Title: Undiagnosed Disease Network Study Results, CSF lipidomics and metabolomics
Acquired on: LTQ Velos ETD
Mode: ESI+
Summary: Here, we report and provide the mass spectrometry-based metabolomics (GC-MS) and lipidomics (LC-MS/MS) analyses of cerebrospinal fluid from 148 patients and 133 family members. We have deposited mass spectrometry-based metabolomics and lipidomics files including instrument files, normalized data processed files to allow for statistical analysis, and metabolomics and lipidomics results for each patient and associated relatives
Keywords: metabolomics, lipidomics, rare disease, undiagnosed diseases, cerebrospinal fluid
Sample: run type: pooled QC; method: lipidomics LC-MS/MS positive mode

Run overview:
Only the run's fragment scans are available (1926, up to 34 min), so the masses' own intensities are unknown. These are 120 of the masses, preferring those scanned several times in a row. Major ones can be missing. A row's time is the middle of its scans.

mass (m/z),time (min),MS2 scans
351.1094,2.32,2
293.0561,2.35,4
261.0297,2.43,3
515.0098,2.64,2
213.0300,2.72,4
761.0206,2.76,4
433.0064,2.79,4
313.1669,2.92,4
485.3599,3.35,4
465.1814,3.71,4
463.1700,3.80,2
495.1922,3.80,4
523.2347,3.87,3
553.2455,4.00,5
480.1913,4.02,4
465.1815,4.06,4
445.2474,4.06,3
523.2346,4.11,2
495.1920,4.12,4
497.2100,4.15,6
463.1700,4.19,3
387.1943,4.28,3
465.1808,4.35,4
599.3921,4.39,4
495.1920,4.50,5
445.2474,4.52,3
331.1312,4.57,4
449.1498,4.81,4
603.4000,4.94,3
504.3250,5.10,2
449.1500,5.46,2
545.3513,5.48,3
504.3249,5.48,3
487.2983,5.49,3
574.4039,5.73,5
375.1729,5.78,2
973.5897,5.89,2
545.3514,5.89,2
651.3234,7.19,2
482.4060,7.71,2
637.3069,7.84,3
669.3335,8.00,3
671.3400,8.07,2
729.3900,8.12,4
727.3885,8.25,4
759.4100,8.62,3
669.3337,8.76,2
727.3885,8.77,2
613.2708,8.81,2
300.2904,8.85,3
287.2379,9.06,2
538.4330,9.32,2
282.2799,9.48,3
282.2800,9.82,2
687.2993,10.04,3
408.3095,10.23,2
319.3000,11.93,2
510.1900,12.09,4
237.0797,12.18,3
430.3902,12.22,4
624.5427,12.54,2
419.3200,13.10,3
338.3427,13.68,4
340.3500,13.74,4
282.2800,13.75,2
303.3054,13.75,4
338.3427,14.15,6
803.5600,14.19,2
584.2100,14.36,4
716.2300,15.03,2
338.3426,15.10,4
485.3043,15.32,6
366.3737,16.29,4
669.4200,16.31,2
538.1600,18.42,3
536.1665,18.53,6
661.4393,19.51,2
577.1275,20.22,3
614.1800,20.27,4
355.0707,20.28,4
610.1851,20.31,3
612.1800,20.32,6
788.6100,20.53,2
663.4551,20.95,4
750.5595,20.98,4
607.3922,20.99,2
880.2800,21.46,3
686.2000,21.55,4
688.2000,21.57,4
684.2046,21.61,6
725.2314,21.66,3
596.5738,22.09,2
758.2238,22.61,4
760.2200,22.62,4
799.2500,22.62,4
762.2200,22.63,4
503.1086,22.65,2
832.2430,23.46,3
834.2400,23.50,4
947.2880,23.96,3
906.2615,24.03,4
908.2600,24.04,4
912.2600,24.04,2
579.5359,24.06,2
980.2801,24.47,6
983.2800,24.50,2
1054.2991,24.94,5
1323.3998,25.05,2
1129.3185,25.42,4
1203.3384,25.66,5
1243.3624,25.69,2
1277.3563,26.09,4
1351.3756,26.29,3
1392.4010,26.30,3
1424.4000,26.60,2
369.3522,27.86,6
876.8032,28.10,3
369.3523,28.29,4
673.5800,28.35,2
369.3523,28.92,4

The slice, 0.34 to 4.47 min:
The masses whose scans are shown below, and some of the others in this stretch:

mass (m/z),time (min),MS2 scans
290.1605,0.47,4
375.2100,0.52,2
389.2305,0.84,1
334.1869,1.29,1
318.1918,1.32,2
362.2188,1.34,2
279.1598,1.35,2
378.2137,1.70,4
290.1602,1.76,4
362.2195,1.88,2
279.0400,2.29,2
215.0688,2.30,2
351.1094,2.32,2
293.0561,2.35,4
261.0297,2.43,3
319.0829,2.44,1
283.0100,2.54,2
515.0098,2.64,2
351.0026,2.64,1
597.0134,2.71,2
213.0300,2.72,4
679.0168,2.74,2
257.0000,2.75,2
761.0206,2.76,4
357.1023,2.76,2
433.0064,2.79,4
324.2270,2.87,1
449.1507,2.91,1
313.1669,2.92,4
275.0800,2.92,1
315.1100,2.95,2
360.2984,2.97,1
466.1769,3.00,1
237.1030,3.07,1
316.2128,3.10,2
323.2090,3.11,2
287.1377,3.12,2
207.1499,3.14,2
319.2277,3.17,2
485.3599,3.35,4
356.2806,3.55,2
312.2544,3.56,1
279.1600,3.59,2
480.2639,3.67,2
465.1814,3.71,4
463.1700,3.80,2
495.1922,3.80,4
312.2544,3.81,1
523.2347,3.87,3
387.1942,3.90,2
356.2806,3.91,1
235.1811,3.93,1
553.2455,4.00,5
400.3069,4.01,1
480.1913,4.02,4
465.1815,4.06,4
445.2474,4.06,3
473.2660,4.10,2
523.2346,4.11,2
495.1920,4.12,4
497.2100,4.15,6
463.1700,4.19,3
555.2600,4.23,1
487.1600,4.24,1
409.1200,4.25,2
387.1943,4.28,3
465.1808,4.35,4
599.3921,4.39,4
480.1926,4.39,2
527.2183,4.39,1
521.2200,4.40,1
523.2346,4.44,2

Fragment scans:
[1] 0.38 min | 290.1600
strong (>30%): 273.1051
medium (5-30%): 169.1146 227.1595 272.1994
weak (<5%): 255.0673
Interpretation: Ion formula C13H24NO6+; adduct and structure open. This scan alone may not settle the call. Some main peaks are unassigned, so the spectrum may be mixed.

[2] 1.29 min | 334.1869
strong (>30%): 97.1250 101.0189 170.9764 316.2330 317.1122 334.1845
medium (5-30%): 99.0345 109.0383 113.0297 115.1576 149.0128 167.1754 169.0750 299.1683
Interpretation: Unknown.

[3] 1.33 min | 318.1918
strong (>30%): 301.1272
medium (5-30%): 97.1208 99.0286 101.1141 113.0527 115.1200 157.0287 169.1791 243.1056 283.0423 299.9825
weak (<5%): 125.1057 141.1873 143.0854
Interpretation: Ion formula C15H28NO6+; adduct and structure open. This scan alone may not settle the call. Some main peaks are unassigned, so the spectrum may be mixed.

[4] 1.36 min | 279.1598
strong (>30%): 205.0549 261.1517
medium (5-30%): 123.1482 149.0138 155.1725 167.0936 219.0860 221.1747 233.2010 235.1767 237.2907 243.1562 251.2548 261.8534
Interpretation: Tentative composition C16H23O4+.

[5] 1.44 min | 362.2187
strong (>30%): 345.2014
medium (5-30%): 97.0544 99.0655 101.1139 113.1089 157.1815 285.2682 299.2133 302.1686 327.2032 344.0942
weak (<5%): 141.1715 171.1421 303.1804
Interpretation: Tentative composition C17H32NO7+. This scan alone may not settle the call. Some main peaks are unassigned, so the spectrum may be mixed.

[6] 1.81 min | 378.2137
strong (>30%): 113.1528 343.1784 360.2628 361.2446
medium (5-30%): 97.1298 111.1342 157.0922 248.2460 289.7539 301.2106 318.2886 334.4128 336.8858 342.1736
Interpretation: Tentative composition C17H32NO8+. This scan alone may not settle the call.

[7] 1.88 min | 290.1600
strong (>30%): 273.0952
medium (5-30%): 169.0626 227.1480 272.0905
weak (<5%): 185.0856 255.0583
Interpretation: Ion formula C13H24NO6+; adduct and structure open. This scan alone may not settle the call. Some main peaks are unassigned, so the spectrum may be mixed.

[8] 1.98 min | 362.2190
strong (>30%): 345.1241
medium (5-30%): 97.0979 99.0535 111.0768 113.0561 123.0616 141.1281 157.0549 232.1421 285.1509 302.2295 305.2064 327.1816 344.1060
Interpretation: Tentative composition C17H32NO7+. This scan alone may not settle the call. Some main peaks are unassigned, so the spectrum may be mixed.

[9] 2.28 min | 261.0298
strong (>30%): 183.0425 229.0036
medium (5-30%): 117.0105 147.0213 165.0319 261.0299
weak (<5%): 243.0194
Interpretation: Reads as metal adduct ion. Confidence 0.72.

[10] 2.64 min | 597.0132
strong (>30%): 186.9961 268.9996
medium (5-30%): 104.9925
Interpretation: Reads as salt cluster ion (C14H21O14Na8+). Confidence 0.94.

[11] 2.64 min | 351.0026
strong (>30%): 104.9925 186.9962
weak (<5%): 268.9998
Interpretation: Reads as salt cluster ion (C8H12O8Na5+). Confidence 0.97.

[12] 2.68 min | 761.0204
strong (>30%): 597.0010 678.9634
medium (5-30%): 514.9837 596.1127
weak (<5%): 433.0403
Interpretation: Reads as salt cluster ion (C18H27O18Na10+). This scan alone may not settle the call. Confidence 0.84.

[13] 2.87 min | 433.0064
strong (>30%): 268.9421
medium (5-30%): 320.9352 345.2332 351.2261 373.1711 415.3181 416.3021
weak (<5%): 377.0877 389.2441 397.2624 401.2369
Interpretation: Reads as salt cluster ion (C10H15O10Na6+). This scan alone may not settle the call. Confidence 0.85.

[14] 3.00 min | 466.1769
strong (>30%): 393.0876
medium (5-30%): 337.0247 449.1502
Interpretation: Ranked ion formulas (unconfirmed): C28H24N3O4+ 0.87. The first would be C28H23N3O4 as [M+H]+. Under C28H24N3O4+: peaks explained: 449.1502 C28H21N2O4+, 393.0876 C24H13N2O4+. Losses from the precursor: NH3 to 449.1502.

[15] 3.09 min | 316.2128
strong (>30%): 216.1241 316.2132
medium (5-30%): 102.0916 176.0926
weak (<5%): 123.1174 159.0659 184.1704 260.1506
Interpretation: Tentatively COC(=O)CCC(=O)OCCN1C(C)(C)CC(O)CC1(C)C (C16H29NO5, [M+H]+). Confidence 0.63.
Structure candidates for C16H29NO5 [M+H]+, most likely first: 0.63 COC(=O)CCC(=O)OCCN1C(C)(C)CC(O)CC1(C)C | 0.06 C=C(CC(=O)OC)OOCCN1C(C)(C)CC(O)CC1(C)C | 0.03 COC(=O)CCC(=O)OCCN1C(C)(C)CCC(O)C1(C)C | 0.28 not listed
Peak assignments: m/z 102.0916 C5H12NO+ | m/z 123.1174 C9H15+ | m/z 159.0659 C7H11O4+ | m/z 176.0926 C7H14NO4+ | m/z 184.1704 C11H22NO+ | m/z 216.1241 C10H18NO4+ | m/z 260.1506 C12H22NO5+ | m/z 316.2132 precursor

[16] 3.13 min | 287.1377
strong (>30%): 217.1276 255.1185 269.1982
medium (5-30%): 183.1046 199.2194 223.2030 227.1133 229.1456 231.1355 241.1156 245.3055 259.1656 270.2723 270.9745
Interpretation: Ion formula C14H20N2NaO3+; adduct and structure open. This ion alone may not settle the call.

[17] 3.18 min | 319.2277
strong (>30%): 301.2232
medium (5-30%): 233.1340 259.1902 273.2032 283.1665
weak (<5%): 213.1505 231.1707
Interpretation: Ion formula C20H31O3+; adduct and structure open. This scan alone may not settle the call. Some main peaks are unassigned, so the spectrum may be mixed.

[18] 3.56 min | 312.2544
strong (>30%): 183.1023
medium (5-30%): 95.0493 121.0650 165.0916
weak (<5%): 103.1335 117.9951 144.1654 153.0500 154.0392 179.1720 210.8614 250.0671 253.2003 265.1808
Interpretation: Tentatively NP-40, CC(C)(C)CC(C)(C)c1ccc(OCCOCCO)cc1 or a related isomer (C18H30O3, [M+NH4]+). Confidence 0.51.
Structure candidates for C18H30O3 [M+NH4]+, most likely first: 0.43 NP-40, CC(C)(C)CC(C)(C)c1ccc(OCCOCCO)cc1 | 0.57 not listed
Peak assignments: m/z 95.0493 C6H7O+ | m/z 121.0650 C8H9O+ | m/z 165.0916 C10H13O2+ | m/z 183.1023 C10H15O3+

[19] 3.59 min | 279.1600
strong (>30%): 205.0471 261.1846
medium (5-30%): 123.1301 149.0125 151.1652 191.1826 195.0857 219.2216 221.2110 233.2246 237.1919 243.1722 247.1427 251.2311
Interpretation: Ion formula C16H23O4+; adduct and structure open. This scan alone may not settle the call. Some main peaks are unassigned, so the spectrum may be mixed.

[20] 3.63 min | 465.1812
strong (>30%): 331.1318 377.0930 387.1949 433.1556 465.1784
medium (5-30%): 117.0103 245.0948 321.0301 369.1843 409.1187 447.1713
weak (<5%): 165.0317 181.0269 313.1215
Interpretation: Ranked ion formulas (unconfirmed): C20H35O8P2+ 0.81. The first would be C20H34O8P2 as [M+H]+. Under C20H35O8P2+: assigned product ions: 447.1713 C20H33O7P2+, 433.1556 C19H31O7P2+, 409.1187 C16H27O8P2+, 377.0930 C15H23O7P2+, 369.1843 C19H30O5P+, 321.0301 C11H15O7P2+, 313.1215 C15H22O5P+, 245.0948 C11H18O4P+. Losses from the precursor: CH4O to 433.1556, C4H8 to 409.1187.

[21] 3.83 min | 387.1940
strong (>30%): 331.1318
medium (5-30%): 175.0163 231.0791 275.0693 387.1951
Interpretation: Ranked ion formulas (unconfirmed): C19H32O6P+ 0.57; C24H28NaO3+ 0.09. The first would be C19H31O6P as [M+H]+. Under C19H32O6P+: fragments: 331.1318 C15H24O6P+, 275.0693 C11H16O6P+, 231.0791 C10H16O4P+, 175.0163 C6H8O4P+. Losses from the precursor: C4H8 to 331.1318.

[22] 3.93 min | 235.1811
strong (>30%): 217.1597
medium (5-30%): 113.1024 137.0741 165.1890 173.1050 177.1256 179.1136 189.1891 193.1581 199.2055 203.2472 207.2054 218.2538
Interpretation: Tentative composition C14H23N2O+. This scan alone may not settle the call.

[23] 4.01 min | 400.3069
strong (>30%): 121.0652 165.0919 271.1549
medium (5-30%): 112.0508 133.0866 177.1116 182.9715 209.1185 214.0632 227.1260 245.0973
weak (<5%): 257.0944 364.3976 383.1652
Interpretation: Tentatively Triton X-45(n=4), CC(C)(C)CC(C)(C)c1ccc(OCCOCCOCCOCCO)cc1 or a related isomer (C22H38O5, [M+NH4]+). Confidence 0.52.
Structure candidates for C22H38O5 [M+NH4]+, most likely first: 0.42 Triton X-45(n=4), CC(C)(C)CC(C)(C)c1ccc(OCCOCCOCCOCCO)cc1 | 0.04 CCCCCC(C)(C)c1ccc(OCCOCCOCCOCCO)cc1 | 0.54 not listed
Peak assignments: m/z 121.0652 C8H9O+ | m/z 165.0919 C10H13O2+ | m/z 209.1185 C12H17O3+ | m/z 271.1549 C14H23O5+

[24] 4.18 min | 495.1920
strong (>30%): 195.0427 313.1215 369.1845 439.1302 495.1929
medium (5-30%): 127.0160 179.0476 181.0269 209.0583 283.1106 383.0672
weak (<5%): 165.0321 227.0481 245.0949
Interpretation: Ranked ion formulas (unconfirmed): C21H37O9P2+ 0.83. The first would be C21H36O9P2 as [M+H]+. Under C21H37O9P2+: assigned product ions: 439.1302 C17H29O9P2+, 383.0672 C13H21O9P2+, 369.1845 C19H30O5P+, 313.1215 C15H22O5P+, 283.1106 C14H20O4P+, 227.0481 C10H12O4P+, 209.0583 C7H14O5P+, 195.0427 C6H12O5P+, 181.0269 C5H10O5P+, 179.0476 C6H12O4P+, 127.0160 C2H8O4P+. Losses from the precursor: C4H8 to 439.1302.

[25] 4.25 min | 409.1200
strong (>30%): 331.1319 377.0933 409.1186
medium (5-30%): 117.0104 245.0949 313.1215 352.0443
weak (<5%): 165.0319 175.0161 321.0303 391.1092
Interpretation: Reads as metal adduct ion. Confidence 0.80.

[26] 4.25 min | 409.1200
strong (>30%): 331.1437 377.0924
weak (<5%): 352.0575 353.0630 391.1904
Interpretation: Reads as metal adduct ion. This scan alone may not settle the call. Confidence 0.79.

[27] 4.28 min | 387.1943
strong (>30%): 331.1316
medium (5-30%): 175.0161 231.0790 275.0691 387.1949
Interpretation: Ranked ion formulas (unconfirmed): C19H32O6P+ 0.34. Losses from the precursor: C4H8 to 331.1316.

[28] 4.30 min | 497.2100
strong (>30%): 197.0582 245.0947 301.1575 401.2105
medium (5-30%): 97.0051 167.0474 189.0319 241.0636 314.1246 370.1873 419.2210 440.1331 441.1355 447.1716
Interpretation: Tentative composition C21H39O9P2+. Confidence 0.51.
Peak assignments: m/z 97.0051 CH6O3P+ | m/z 167.0474 C5H12O4P+ | m/z 189.0319 C7H10O4P+ | m/z 197.0582 C6H14O5P+ | m/z 241.0636 C11H14O4P+ | m/z 245.0947 C11H18O4P+ | m/z 301.1575 C15H26O4P+ | m/z 401.2105 C20H34O6P+ | m/z 447.1716 C20H33O7P2+

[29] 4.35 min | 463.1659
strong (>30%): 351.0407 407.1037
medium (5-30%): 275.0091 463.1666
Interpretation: Ranked ion formulas (unconfirmed): C20H33O8P2+ 0.31. Losses from the precursor: C4H8 to 407.1037.

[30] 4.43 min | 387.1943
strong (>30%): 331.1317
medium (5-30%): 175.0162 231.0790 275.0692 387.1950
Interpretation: Ranked ion formulas (unconfirmed): C19H32O6P+ 0.38. Losses from the precursor: C4H8 to 331.1317.

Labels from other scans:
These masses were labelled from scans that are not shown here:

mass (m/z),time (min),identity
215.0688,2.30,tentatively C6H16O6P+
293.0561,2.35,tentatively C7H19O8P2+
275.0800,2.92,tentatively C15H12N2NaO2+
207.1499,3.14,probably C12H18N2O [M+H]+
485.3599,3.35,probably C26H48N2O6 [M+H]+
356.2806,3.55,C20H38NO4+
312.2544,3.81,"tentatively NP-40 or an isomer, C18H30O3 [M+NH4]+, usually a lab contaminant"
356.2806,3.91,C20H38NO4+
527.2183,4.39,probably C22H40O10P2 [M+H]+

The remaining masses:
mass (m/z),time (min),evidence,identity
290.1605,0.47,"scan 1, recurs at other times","probably C13H24NO6+ (the spectrum may be mixed) (perhaps background, or a peak's tail)"
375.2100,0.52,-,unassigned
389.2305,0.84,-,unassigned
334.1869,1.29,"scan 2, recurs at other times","unassigned (perhaps background, or a peak's tail)"
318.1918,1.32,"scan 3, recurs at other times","probably C15H28NO6+ (the spectrum may be mixed) (perhaps background, or a peak's tail)"
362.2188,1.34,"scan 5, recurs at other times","tentatively C17H32NO7+ (the spectrum may be mixed) (perhaps background, or a peak's tail)"
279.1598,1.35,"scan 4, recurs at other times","tentatively C16H23O4+ (perhaps background, or a peak's tail)"
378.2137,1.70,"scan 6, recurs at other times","tentatively C17H32NO8+ (perhaps background, or a peak's tail)"
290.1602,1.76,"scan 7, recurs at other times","probably C13H24NO6+ (the spectrum may be mixed) (perhaps background, or a peak's tail)"
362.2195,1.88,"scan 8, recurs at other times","tentatively C17H32NO7+ (the spectrum may be mixed) (perhaps background, or a peak's tail)"
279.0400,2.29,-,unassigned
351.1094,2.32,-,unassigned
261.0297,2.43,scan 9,probably a metal adduct ion
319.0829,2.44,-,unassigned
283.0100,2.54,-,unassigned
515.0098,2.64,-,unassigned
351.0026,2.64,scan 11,probably a salt cluster ion
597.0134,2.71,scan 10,probably a salt cluster ion
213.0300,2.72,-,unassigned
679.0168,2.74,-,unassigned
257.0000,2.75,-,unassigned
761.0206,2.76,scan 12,probably a salt cluster ion
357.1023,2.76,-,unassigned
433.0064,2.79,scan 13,probably a salt cluster ion
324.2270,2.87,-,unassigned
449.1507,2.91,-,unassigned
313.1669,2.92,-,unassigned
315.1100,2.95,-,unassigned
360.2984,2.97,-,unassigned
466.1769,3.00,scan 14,unassigned
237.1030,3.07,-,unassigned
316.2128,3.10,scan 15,"tentatively COC(=O)CCC(=O)OCCN1C(C)(C)CC(O)CC1(C)C, C16H29NO5 [M+H]+, usually a lab contaminant"
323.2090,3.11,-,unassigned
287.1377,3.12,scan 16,probably C14H20N2NaO3+
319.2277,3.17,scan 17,probably C20H31O3+ (the spectrum may be mixed)
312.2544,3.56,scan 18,"tentatively NP-40 or an isomer, C18H30O3 [M+NH4]+, usually a lab contaminant"
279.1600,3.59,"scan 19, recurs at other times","probably C16H23O4+ (the spectrum may be mixed) (perhaps background, or a peak's tail)"
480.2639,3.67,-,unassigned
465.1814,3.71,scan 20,unassigned
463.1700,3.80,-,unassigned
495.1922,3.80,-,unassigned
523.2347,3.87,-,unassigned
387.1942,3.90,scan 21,unassigned
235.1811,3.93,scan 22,tentatively C14H23N2O+
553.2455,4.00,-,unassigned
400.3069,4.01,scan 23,"tentatively Triton X-45(n=4) or an isomer, C22H38O5 [M+NH4]+, usually a lab contaminant"
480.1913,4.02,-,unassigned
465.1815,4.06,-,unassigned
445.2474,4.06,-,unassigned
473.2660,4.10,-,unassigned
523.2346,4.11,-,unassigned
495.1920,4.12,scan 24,unassigned
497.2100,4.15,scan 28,tentatively C21H39O9P2+
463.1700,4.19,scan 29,unassigned
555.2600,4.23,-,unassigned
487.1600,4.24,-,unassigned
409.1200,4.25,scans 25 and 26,probably a metal adduct ion
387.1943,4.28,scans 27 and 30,unassigned
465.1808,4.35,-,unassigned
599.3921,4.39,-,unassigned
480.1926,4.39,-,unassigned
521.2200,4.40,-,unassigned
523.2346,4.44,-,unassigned